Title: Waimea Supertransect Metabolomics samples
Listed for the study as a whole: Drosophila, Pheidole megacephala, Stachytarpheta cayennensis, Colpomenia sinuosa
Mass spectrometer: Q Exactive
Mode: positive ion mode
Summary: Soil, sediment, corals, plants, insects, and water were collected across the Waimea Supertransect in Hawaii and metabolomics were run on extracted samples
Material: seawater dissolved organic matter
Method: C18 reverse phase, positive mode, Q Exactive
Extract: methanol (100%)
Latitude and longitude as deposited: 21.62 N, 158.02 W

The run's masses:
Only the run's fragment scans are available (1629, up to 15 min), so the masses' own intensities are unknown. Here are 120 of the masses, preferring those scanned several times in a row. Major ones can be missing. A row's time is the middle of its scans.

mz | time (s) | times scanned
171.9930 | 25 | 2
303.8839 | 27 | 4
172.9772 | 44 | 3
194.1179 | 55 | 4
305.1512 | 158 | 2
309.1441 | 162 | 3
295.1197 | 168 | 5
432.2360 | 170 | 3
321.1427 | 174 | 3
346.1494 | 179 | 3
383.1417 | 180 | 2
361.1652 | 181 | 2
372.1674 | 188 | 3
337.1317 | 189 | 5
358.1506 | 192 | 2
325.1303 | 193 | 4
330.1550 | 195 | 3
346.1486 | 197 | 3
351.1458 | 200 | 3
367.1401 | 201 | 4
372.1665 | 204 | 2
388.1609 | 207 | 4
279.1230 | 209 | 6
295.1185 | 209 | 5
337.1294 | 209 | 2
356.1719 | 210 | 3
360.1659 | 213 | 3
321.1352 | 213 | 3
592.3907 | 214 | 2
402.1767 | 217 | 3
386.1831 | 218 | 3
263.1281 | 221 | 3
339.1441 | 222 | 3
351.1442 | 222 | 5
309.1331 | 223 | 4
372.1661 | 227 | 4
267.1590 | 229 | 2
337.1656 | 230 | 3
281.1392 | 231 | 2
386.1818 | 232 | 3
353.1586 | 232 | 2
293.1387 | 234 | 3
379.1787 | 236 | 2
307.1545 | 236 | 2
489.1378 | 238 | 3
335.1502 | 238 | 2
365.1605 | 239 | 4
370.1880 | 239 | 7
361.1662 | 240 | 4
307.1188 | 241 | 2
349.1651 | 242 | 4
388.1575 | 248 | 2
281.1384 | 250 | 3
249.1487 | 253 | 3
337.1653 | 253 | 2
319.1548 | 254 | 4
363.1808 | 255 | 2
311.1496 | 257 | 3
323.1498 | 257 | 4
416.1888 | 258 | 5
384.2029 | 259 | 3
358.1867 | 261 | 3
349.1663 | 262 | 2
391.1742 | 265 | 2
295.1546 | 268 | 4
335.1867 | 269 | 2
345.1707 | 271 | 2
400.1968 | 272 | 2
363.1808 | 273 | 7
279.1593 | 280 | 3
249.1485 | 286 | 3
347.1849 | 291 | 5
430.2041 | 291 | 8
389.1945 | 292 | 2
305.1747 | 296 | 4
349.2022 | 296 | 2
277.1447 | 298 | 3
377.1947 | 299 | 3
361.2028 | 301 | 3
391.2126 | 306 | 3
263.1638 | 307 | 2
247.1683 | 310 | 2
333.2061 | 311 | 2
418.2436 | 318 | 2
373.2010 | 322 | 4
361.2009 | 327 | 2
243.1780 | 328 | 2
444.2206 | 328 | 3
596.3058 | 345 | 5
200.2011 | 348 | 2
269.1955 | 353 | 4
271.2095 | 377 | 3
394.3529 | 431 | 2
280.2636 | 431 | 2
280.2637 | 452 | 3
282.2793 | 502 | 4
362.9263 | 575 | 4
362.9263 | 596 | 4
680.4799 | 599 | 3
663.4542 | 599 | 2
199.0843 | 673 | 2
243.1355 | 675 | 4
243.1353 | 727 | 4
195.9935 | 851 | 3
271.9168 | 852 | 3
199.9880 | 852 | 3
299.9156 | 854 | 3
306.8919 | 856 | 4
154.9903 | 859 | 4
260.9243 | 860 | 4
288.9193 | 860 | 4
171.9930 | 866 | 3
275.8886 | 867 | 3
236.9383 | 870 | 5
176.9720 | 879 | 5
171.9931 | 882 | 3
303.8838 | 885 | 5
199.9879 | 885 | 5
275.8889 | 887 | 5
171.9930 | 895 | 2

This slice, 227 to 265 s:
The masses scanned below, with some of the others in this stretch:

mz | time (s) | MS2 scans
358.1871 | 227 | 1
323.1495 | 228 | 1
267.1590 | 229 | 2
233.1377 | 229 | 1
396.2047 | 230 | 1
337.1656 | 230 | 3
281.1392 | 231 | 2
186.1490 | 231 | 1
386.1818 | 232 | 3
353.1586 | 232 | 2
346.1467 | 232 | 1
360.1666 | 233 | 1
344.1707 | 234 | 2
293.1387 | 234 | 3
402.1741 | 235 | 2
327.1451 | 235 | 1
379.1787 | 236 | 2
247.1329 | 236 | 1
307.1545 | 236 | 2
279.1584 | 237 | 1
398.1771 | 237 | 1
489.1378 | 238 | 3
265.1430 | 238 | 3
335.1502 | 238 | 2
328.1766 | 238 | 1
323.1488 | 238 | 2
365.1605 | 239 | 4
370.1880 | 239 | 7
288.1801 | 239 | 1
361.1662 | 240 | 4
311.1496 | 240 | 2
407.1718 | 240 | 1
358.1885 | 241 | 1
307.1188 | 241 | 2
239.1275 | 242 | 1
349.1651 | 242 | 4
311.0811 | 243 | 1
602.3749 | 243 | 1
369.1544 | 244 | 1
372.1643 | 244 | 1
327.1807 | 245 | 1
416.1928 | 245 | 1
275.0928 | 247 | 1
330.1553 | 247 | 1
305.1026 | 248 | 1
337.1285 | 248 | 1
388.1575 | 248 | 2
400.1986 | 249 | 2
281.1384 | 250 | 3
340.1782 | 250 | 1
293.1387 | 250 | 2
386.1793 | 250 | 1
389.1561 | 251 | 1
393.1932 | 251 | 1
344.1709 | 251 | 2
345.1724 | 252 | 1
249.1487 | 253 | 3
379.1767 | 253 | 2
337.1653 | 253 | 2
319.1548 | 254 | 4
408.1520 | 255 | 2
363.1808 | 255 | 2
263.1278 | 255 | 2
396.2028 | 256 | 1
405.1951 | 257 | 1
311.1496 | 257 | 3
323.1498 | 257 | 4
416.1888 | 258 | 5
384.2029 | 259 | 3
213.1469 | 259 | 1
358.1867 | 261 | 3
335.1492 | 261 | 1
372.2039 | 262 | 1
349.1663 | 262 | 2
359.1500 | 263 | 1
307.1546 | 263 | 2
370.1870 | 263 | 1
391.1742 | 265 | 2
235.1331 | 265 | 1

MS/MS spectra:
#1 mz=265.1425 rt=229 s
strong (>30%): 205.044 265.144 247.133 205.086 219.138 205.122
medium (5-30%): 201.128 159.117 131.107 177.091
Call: The ion is C15H21O4+.
Peaks: 265.144 = C15H21O4+ (precursor); 247.133 = C15H19O3+ loss of H2O; 219.138 = C14H19O2+ loss of CH2O2; 205.122 = C13H17O2+ loss of C2H4O2; 201.128 = C14H17O+ loss of CH2O2 + H2O; 177.091 = C11H13O2+ loss of C4H8O2; 159.117 = C12H15+; 131.107 = C7H15O2+

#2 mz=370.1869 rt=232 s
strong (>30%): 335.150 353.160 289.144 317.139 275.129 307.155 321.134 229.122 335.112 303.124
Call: Ion C18H28NO7+, likely [M+NH4]+ of C18H24O7; structure open.
Peaks: 353.160 = C18H25O7+ loss of NH3; 335.150 = C18H23O6+ loss of H2O + NH3; 321.134 = C17H21O6+; 317.139 = C18H21O5+ loss of 2 H2O + NH3; 307.155 = C17H23O5+ loss of CH5NO2; 303.124 = C17H19O5+; 289.144 = C17H21O4+; 275.129 = C16H19O4+; 229.122 = C15H17O2+

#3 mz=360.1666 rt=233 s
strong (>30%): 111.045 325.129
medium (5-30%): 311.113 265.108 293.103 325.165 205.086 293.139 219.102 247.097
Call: Ion C16H26NO8+, likely [M+NH4]+ of C16H22O8; structure open.
Peaks: 325.129 = C16H21O7+ loss of H2O + NH3; 311.113 = C15H19O7+; 293.103 = C15H17O6+; 265.108 = C14H17O5+; 247.097 = C14H15O4+; 219.102 = C13H15O3+; 111.045 = C6H7O2+

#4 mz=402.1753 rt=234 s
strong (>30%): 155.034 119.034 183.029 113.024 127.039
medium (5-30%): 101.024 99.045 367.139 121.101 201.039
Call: Ion C18H28NO9+, likely [M+NH4]+ of C18H24O9; structure open.
Peaks: 367.139 = C18H23O8+ loss of H2O + NH3; 201.039 = C8H9O6+; 183.029 = C8H7O5+; 155.034 = C7H7O4+; 127.039 = C6H7O3+; 121.101 = C9H13+; 119.034 = C4H7O4+; 113.024 = C5H5O3+; 101.024 = C4H5O3+; 99.045 = C5H7O2+

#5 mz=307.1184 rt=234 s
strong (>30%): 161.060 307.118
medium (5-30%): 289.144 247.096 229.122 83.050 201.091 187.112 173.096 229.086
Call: The ion is C16H19O6+.
Peaks: 307.118 = C16H19O6+ (precursor); 229.122 = C15H17O2+ loss of CH2O4; 229.086 = C14H13O3+ loss of C2H6O3; 201.091 = C13H13O2+; 187.112 = C13H15O+; 173.096 = C12H13O+; 161.060 = C10H9O2+; 83.050 = C5H7O+

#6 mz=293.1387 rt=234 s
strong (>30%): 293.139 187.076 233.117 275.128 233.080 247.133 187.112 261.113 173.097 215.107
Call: The ion is C16H21O5+.
Peaks: 293.139 = C16H21O5+ (precursor); 275.128 = C16H19O4+ loss of H2O; 261.113 = C15H17O4+ loss of CH4O; 247.133 = C15H19O3+ loss of CH2O2; 233.117 = C14H17O3+ loss of C2H4O2; 215.107 = C14H15O2+ loss of C2H6O3; 187.112 = C13H15O+; 187.076 = C12H11O2+; 173.097 = C12H13O+

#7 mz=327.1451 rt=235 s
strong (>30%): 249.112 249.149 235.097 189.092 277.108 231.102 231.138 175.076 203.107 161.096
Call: Likely calcium adduct ion: CaC13H28O5Na+.

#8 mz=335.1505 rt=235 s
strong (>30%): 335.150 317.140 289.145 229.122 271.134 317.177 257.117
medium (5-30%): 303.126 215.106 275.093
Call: Comes out with scan 2, and together they fit one molecule, C18H24O7, as [M+NH4]+ there and [M+H-H2O]+ here. That would make the ion C18H23O6+.
Peaks: 335.150 = C18H23O6+ (precursor); 317.140 = C18H21O5+ loss of H2O; 289.145 = C17H21O4+ loss of CH2O2; 275.093 = C15H15O5+ loss of C3H8O; 271.134 = C17H19O3+ loss of CH2O2 + H2O; 229.122 = C15H17O2+

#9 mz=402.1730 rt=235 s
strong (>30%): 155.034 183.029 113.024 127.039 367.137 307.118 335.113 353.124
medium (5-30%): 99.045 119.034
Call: Ion formula probably C16H29NNaO9+. This ion alone may not settle the call.
Peaks: 183.029 = C8H7O5+; 155.034 = C7H7O4+; 127.039 = C6H7O3+; 119.034 = C4H7O4+; 113.024 = C5H5O3+; 99.045 = C5H7O2+

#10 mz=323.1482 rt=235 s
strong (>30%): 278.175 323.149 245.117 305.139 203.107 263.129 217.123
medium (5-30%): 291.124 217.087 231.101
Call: Ion C17H23O6+, likely [M+H]+ of C17H22O6; structure open.
Peaks: 323.149 = C17H23O6+ (precursor); 305.139 = C17H21O5+ loss of H2O; 291.124 = C16H19O5+ loss of CH4O; 263.129 = C15H19O4+ loss of C2H4O2; 245.117 = C15H17O3+ loss of C2H6O3; 231.101 = C14H15O3+ loss of C3H8O3; 217.123 = C14H17O2+; 217.087 = C13H13O3+; 203.107 = C13H15O2+

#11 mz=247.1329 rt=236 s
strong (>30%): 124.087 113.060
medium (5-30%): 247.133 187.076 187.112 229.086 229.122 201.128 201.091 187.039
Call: The ion is C15H19O3+.

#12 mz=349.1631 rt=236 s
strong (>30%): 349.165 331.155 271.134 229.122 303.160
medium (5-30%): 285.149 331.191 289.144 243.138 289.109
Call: Ion formula probably C19H25O6+.
Peaks: 349.165 = C19H25O6+ (precursor); 331.155 = C19H23O5+ loss of H2O; 303.160 = C18H23O4+ loss of CH2O2; 289.144 = C17H21O4+ loss of C2H4O2; 289.109 = C16H17O5+ loss of C3H8O; 285.149 = C18H21O3+ loss of CH2O2 + H2O; 271.134 = C17H19O3+ loss of C2H6O3; 243.138 = C16H19O2+; 229.122 = C15H17O2+

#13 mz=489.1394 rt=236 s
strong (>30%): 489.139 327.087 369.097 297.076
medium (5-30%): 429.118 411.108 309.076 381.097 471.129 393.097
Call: Ion C24H25O11+, likely [M+H]+ of C24H24O11; structure open. Likely class: Flavonoids.
Peaks: 489.139 = C24H25O11+ (precursor); 471.129 = C24H23O10+ loss of H2O; 429.118 = C22H21O9+ loss of C2H4O2; 411.108 = C22H19O8+ loss of C2H6O3; 393.097 = C22H17O7+; 381.097 = C21H17O7+; 369.097 = C20H17O7+; 327.087 = C18H15O6+; 309.076 = C18H13O5+; 297.076 = C17H13O5+
Candidates for C24H24O11 [M+H]+, with the chance of each: COc1ccc(-c2cc(=O)c3c(O)cc(O)c(C4OC(CO)C(O)C(O)C4OC(C)=O)c3o2)cc1 (in silico): 15%; something else: 85%

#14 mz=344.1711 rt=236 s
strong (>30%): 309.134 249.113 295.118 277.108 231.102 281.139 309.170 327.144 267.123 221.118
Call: Ion C16H26NO7+, likely [M+NH4]+ of C16H22O7; structure open.
Peaks: 327.144 = C16H23O7+ loss of NH3; 309.134 = C16H21O6+ loss of H2O + NH3; 295.118 = C15H19O6+; 281.139 = C15H21O5+ loss of CH5NO2; 277.108 = C15H17O5+; 267.123 = C14H19O5+ loss of C2H7NO2; 249.113 = C14H17O4+; 231.102 = C14H15O3+; 221.118 = C13H17O3+

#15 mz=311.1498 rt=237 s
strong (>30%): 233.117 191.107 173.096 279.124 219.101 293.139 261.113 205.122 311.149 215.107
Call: The ion is C16H23O6+.
Peaks: 311.149 = C16H23O6+ (precursor); 293.139 = C16H21O5+ loss of H2O; 279.124 = C15H19O5+ loss of CH4O; 261.113 = C15H17O4+; 233.117 = C14H17O3+ loss of C2H6O3; 215.107 = C14H15O2+; 205.122 = C13H17O2+; 191.107 = C12H15O2+; 173.096 = C12H13O+

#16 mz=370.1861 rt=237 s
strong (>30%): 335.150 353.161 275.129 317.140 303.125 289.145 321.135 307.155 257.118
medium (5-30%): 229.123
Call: Likely calcium adduct ion: CaC17H32NO5+.

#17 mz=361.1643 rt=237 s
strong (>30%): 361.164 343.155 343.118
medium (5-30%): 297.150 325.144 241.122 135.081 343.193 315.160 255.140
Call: Ion C20H25O6+, likely [M+H]+ of C20H24O6; structure open.
Peaks: 361.164 = C20H25O6+ (precursor); 343.155 = C20H23O5+ loss of H2O; 325.144 = C20H21O4+ loss of 2 H2O; 315.160 = C19H23O4+ loss of CH2O2; 297.150 = C19H21O3+ loss of CH2O2 + H2O; 255.140 = C17H19O2+; 241.122 = C16H17O2+; 135.081 = C9H11O+

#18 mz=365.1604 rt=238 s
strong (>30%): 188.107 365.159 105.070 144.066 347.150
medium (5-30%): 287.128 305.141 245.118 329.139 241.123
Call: Ion C19H25O7+, likely [M+H]+ of C19H24O7; structure open.
Peaks: 365.159 = C19H25O7+ (precursor); 347.150 = C19H23O6+ loss of H2O; 329.139 = C19H21O5+ loss of 2 H2O; 305.141 = C17H21O5+ loss of C2H4O2; 287.128 = C17H19O4+ loss of C2H6O3; 245.118 = C15H17O3+; 241.123 = C16H17O2+; 105.070 = C8H9+

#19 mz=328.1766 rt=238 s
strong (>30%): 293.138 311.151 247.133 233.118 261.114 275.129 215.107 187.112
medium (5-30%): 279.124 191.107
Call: Ion C16H26NO6+, likely [M+NH4]+ of C16H22O6; structure open.
Peaks: 311.151 = C16H23O6+ loss of NH3; 293.138 = C16H21O5+ loss of H2O + NH3; 279.124 = C15H19O5+; 275.129 = C16H19O4+ loss of 2 H2O + NH3; 261.114 = C15H17O4+; 247.133 = C15H19O3+; 233.118 = C14H17O3+; 215.107 = C14H15O2+; 191.107 = C12H15O2+; 187.112 = C13H15O+

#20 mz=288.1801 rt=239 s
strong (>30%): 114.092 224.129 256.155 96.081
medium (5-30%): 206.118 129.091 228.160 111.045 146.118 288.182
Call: The ion is C14H26NO5+. Likely class: Fatty Acyls.
Peaks: 288.182 = C14H26NO5+ (precursor); 256.155 = C13H22NO4+ loss of CH4O; 228.160 = C12H22NO3+ loss of C2H4O2; 224.129 = C12H18NO3+; 206.118 = C12H16NO2+; 146.118 = C7H16NO2+; 129.091 = C7H13O2+; 114.092 = C6H12NO+; 111.045 = C6H7O2+; 96.081 = C6H10N+

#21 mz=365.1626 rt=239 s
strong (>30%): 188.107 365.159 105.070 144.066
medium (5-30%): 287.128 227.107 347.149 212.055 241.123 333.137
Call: Mass differences fit CH4O to 333.137. Fragments with one fitting formula: 144.066 C6H10NO3+, 105.070 C8H9+. Candidate ion formulas, none certain: C20H21N4O3+, score 0.12.

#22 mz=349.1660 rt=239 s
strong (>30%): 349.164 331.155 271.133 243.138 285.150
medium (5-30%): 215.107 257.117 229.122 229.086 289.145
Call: Ion formula probably C19H25O6+. This scan alone may not settle the call.
Peaks: 349.164 = C19H25O6+ (precursor); 331.155 = C19H23O5+ loss of H2O; 289.145 = C17H21O4+ loss of C2H4O2; 285.150 = C18H21O3+ loss of CH2O2 + H2O; 271.133 = C17H19O3+ loss of C2H6O3; 257.117 = C16H17O3+ loss of C3H8O3; 243.138 = C16H19O2+; 229.122 = C15H17O2+; 229.086 = C14H13O3+; 215.107 = C14H15O2+

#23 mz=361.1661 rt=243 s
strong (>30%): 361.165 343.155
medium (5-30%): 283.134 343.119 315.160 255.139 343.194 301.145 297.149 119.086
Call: Ion formula probably C20H25O6+.
Peaks: 361.165 = C20H25O6+ (precursor); 343.155 = C20H23O5+ loss of H2O; 315.160 = C19H23O4+ loss of CH2O2; 301.145 = C18H21O4+ loss of C2H4O2; 297.149 = C19H21O3+ loss of CH2O2 + H2O; 283.134 = C18H19O3+ loss of C2H6O3; 255.139 = C17H19O2+; 119.086 = C9H11+

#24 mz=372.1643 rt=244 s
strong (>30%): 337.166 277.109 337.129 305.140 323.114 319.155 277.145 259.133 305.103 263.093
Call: Ion C17H26NO8+, likely [M+NH4]+ of C17H22O8; structure open.
Peaks: 337.129 = C17H21O7+ loss of H2O + NH3; 323.114 = C16H19O7+; 305.103 = C16H17O6+; 277.145 = C16H21O4+ loss of CH5NO4; 277.109 = C15H17O5+; 263.093 = C14H15O5+; 259.133 = C16H19O3+

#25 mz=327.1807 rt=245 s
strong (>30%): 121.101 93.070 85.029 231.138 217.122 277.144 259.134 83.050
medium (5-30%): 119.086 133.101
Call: Likely calcium adduct ion: CaC14H32O4Na+.

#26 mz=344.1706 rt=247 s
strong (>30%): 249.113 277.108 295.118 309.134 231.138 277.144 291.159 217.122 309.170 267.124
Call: Ion C16H26NO7+, likely [M+NH4]+ of C16H22O7; structure open. This scan alone may not settle the call.
Peaks: 309.134 = C16H21O6+ loss of H2O + NH3; 295.118 = C15H19O6+; 277.108 = C15H17O5+; 267.124 = C14H19O5+ loss of C2H7NO2; 249.113 = C14H17O4+; 231.138 = C15H19O2+; 217.122 = C14H17O2+

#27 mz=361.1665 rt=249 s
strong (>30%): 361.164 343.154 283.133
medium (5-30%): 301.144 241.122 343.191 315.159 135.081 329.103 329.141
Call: Ion formula probably C20H25O6+. This scan alone may not settle the call.
Peaks: 361.164 = C20H25O6+ (precursor); 343.154 = C20H23O5+ loss of H2O; 329.141 = C19H21O5+ loss of CH4O; 315.159 = C19H23O4+ loss of CH2O2; 301.144 = C18H21O4+ loss of C2H4O2; 283.133 = C18H19O3+ loss of C2H6O3; 241.122 = C16H17O2+; 135.081 = C9H11O+

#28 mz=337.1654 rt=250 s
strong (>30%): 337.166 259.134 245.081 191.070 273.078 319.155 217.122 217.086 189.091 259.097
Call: The ion is C18H25O6+. This scan alone may not settle the call.
Peaks: 337.166 = C18H25O6+ (precursor); 319.155 = C18H23O5+ loss of H2O; 259.134 = C16H19O3+ loss of C2H6O3; 259.097 = C15H15O4+; 217.122 = C14H17O2+; 217.086 = C13H13O3+; 191.070 = C11H11O3+; 189.091 = C12H13O2+

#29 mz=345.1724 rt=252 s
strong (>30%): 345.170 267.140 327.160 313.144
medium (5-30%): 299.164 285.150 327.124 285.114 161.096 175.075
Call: Likely calcium adduct ion: CaC17H30O3Na+.

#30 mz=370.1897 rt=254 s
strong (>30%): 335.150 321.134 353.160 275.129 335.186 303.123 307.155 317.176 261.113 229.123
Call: Likely calcium adduct ion: CaC17H32NO5+.

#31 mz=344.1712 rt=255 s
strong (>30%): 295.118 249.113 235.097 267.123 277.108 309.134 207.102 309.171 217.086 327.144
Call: Likely calcium adduct ion: CaC13H31NO5Na+.

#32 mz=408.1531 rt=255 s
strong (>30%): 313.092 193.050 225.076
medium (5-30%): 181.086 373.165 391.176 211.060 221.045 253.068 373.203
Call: Ion formula probably C16H26NO11+.
Peaks: 313.092 = C14H17O8+; 225.076 = C11H13O5+; 221.045 = C11H9O5+; 211.060 = C10H11O5+; 193.050 = C10H9O4+; 181.086 = C10H13O3+

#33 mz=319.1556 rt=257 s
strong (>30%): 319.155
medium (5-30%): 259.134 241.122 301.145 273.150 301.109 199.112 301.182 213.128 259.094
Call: The ion is C18H23O5+. This scan alone may not settle the call.
Peaks: 319.155 = C18H23O5+ (precursor); 301.145 = C18H21O4+ loss of H2O; 273.150 = C17H21O3+ loss of CH2O2; 259.134 = C16H19O3+ loss of C2H4O2; 241.122 = C16H17O2+ loss of C2H6O3; 213.128 = C15H17O+; 199.112 = C14H15O+

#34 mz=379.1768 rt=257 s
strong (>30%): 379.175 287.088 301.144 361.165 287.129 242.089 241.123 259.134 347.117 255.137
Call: Ion formula probably C20H27O7+.
Peaks: 379.175 = C20H27O7+ (precursor); 361.165 = C20H25O6+ loss of H2O; 301.144 = C18H21O4+ loss of C2H6O3; 287.129 = C17H19O4+ loss of C3H8O3; 259.134 = C16H19O3+; 241.123 = C16H17O2+

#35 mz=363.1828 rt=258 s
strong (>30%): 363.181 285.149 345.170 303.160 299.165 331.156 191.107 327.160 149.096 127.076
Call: Ion C20H27O6+, likely [M+H]+ of C20H26O6; structure open.
Peaks: 363.181 = C20H27O6+ (precursor); 345.170 = C20H25O5+ loss of H2O; 331.156 = C19H23O5+ loss of CH4O; 327.160 = C20H23O4+ loss of 2 H2O; 303.160 = C18H23O4+ loss of C2H4O2; 299.165 = C19H23O3+ loss of CH2O2 + H2O; 285.149 = C18H21O3+ loss of C2H6O3; 191.107 = C12H15O2+; 149.096 = C10H13O+; 127.076 = C7H11O2+

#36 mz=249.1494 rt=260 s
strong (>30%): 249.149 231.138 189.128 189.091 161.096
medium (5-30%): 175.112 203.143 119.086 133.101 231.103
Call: The ion is C15H21O3+.
Peaks: 249.149 = C15H21O3+ (precursor); 231.138 = C15H19O2+ loss of H2O; 203.143 = C14H19O+ loss of CH2O2; 189.128 = C13H17O+ loss of C2H4O2; 189.091 = C12H13O2+ loss of C3H8O; 175.112 = C12H15O+ loss of C3H6O2; 161.096 = C11H13O+ loss of C4H8O2; 133.101 = C10H13+; 119.086 = C9H11+

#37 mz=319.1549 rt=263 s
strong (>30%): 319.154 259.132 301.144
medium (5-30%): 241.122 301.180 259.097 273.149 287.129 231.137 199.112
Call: The ion is C18H23O5+.
Peaks: 319.154 = C18H23O5+ (precursor); 301.144 = C18H21O4+ loss of H2O; 287.129 = C17H19O4+ loss of CH4O; 273.149 = C17H21O3+ loss of CH2O2; 259.097 = C15H15O4+ loss of C3H8O; 241.122 = C16H17O2+ loss of C2H6O3; 199.112 = C14H15O+

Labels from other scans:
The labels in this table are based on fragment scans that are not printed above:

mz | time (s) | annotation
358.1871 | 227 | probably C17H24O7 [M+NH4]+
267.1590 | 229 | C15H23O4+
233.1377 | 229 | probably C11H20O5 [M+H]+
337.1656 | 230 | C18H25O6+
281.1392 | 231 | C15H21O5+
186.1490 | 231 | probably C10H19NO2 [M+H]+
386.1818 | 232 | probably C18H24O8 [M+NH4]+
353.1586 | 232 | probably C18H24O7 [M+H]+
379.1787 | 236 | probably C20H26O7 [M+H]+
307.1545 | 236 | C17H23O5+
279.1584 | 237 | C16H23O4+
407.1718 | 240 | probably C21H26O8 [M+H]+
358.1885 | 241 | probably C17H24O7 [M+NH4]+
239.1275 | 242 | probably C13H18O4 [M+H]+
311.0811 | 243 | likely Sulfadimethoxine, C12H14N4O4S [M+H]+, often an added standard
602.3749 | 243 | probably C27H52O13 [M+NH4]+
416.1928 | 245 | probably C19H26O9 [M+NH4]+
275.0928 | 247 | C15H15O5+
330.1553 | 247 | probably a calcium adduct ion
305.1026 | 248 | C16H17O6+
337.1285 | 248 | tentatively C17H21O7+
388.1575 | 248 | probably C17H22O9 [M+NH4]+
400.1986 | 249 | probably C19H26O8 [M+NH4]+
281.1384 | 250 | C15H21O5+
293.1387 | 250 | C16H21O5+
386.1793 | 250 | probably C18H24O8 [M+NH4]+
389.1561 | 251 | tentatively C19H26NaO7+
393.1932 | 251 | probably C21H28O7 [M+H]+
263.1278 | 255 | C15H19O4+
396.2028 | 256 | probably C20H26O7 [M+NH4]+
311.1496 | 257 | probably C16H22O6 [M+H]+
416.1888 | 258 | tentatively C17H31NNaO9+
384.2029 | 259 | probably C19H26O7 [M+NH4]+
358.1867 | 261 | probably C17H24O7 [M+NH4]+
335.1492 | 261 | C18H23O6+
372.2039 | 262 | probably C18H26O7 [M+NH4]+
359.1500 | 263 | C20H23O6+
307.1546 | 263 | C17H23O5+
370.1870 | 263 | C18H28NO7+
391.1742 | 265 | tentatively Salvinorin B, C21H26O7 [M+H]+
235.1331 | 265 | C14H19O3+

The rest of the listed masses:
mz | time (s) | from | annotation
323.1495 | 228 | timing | probably [M+H-H2O]+ of the molecule that gives 358.1871 (C17H24O7)
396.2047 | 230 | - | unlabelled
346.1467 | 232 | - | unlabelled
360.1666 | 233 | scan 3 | probably C16H22O8 [M+NH4]+
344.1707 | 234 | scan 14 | probably C16H22O7 [M+NH4]+
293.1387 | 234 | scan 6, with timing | probably [M+H-H2O]+ of the molecule that gives 328.1766 (C16H22O6)
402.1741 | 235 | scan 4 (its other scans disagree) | probably C18H24O9 [M+NH4]+
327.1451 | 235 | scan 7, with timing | probably [M+H]+ of the molecule that gives 344.1707 (C16H22O7)
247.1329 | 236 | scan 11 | probably C15H19O3+
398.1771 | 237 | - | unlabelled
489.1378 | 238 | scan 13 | probably C24H24O11 [M+H]+
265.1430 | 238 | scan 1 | C15H21O4+
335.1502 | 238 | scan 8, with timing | probably [M+H-H2O]+ of the molecule that gives 370.1880 (C18H24O7)
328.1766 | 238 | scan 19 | probably C16H22O6 [M+NH4]+
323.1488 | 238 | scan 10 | probably C17H22O6 [M+H]+
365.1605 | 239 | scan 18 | probably C19H24O7 [M+H]+
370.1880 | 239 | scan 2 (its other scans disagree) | probably C18H24O7 [M+NH4]+
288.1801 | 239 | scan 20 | C14H26NO5+
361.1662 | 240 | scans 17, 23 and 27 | probably C20H24O6 [M+H]+
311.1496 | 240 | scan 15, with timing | probably [M+H]+ of the molecule that gives 328.1766 (C16H22O6)
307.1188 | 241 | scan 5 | C16H19O6+
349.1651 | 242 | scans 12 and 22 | tentatively C19H25O6+
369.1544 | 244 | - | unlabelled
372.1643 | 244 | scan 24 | probably C17H22O8 [M+NH4]+
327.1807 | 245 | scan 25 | probably a calcium adduct ion
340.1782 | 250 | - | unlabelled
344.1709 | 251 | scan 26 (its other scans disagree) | probably C16H22O7 [M+NH4]+
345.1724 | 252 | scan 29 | probably a calcium adduct ion
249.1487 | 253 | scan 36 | C15H21O3+
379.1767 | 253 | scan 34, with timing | probably [M+H]+ of the molecule that gives 396.2028 (C20H26O7)
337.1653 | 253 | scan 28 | probably C18H25O6+
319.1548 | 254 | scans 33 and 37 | probably C18H23O5+
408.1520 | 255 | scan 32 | tentatively C16H26NO11+
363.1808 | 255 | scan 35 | probably C20H26O6 [M+H]+
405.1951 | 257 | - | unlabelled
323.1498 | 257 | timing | probably [M+H-H2O]+ of the molecule that gives 358.1867 (C17H24O7)
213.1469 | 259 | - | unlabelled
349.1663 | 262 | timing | probably [M+H-H2O]+ of the molecule that gives 384.2029 (C19H26O7)

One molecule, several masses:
- At 227 s, 2 masses probably come from one molecule, C17H24O7: 358.1871 [M+NH4]+ and 323.1495 [M+H-H2O]+.
- At 234 s, 2 masses probably come from one molecule, C16H22O7: 344.1707 [M+NH4]+ and 327.1451 [M+H]+.
- At 238 s, 3 masses probably come from one molecule, C16H22O6: 328.1766 [M+NH4]+, 311.1496 [M+H]+ and 293.1387 [M+H-H2O]+.
- At 239 s, 2 masses probably come from one molecule, C18H24O7: 370.1880 [M+NH4]+ and 335.1502 [M+H-H2O]+.
- At 256 s, 2 masses probably come from one molecule, C20H26O7: 396.2028 [M+NH4]+ and 379.1767 [M+H]+.
- At 259 s, 2 masses probably come from one molecule, C19H26O7: 384.2029 [M+NH4]+ and 349.1663 [M+H-H2O]+.
- At 261 s, 2 masses probably come from one molecule, C17H24O7: 358.1867 [M+NH4]+ and 323.1498 [M+H-H2O]+.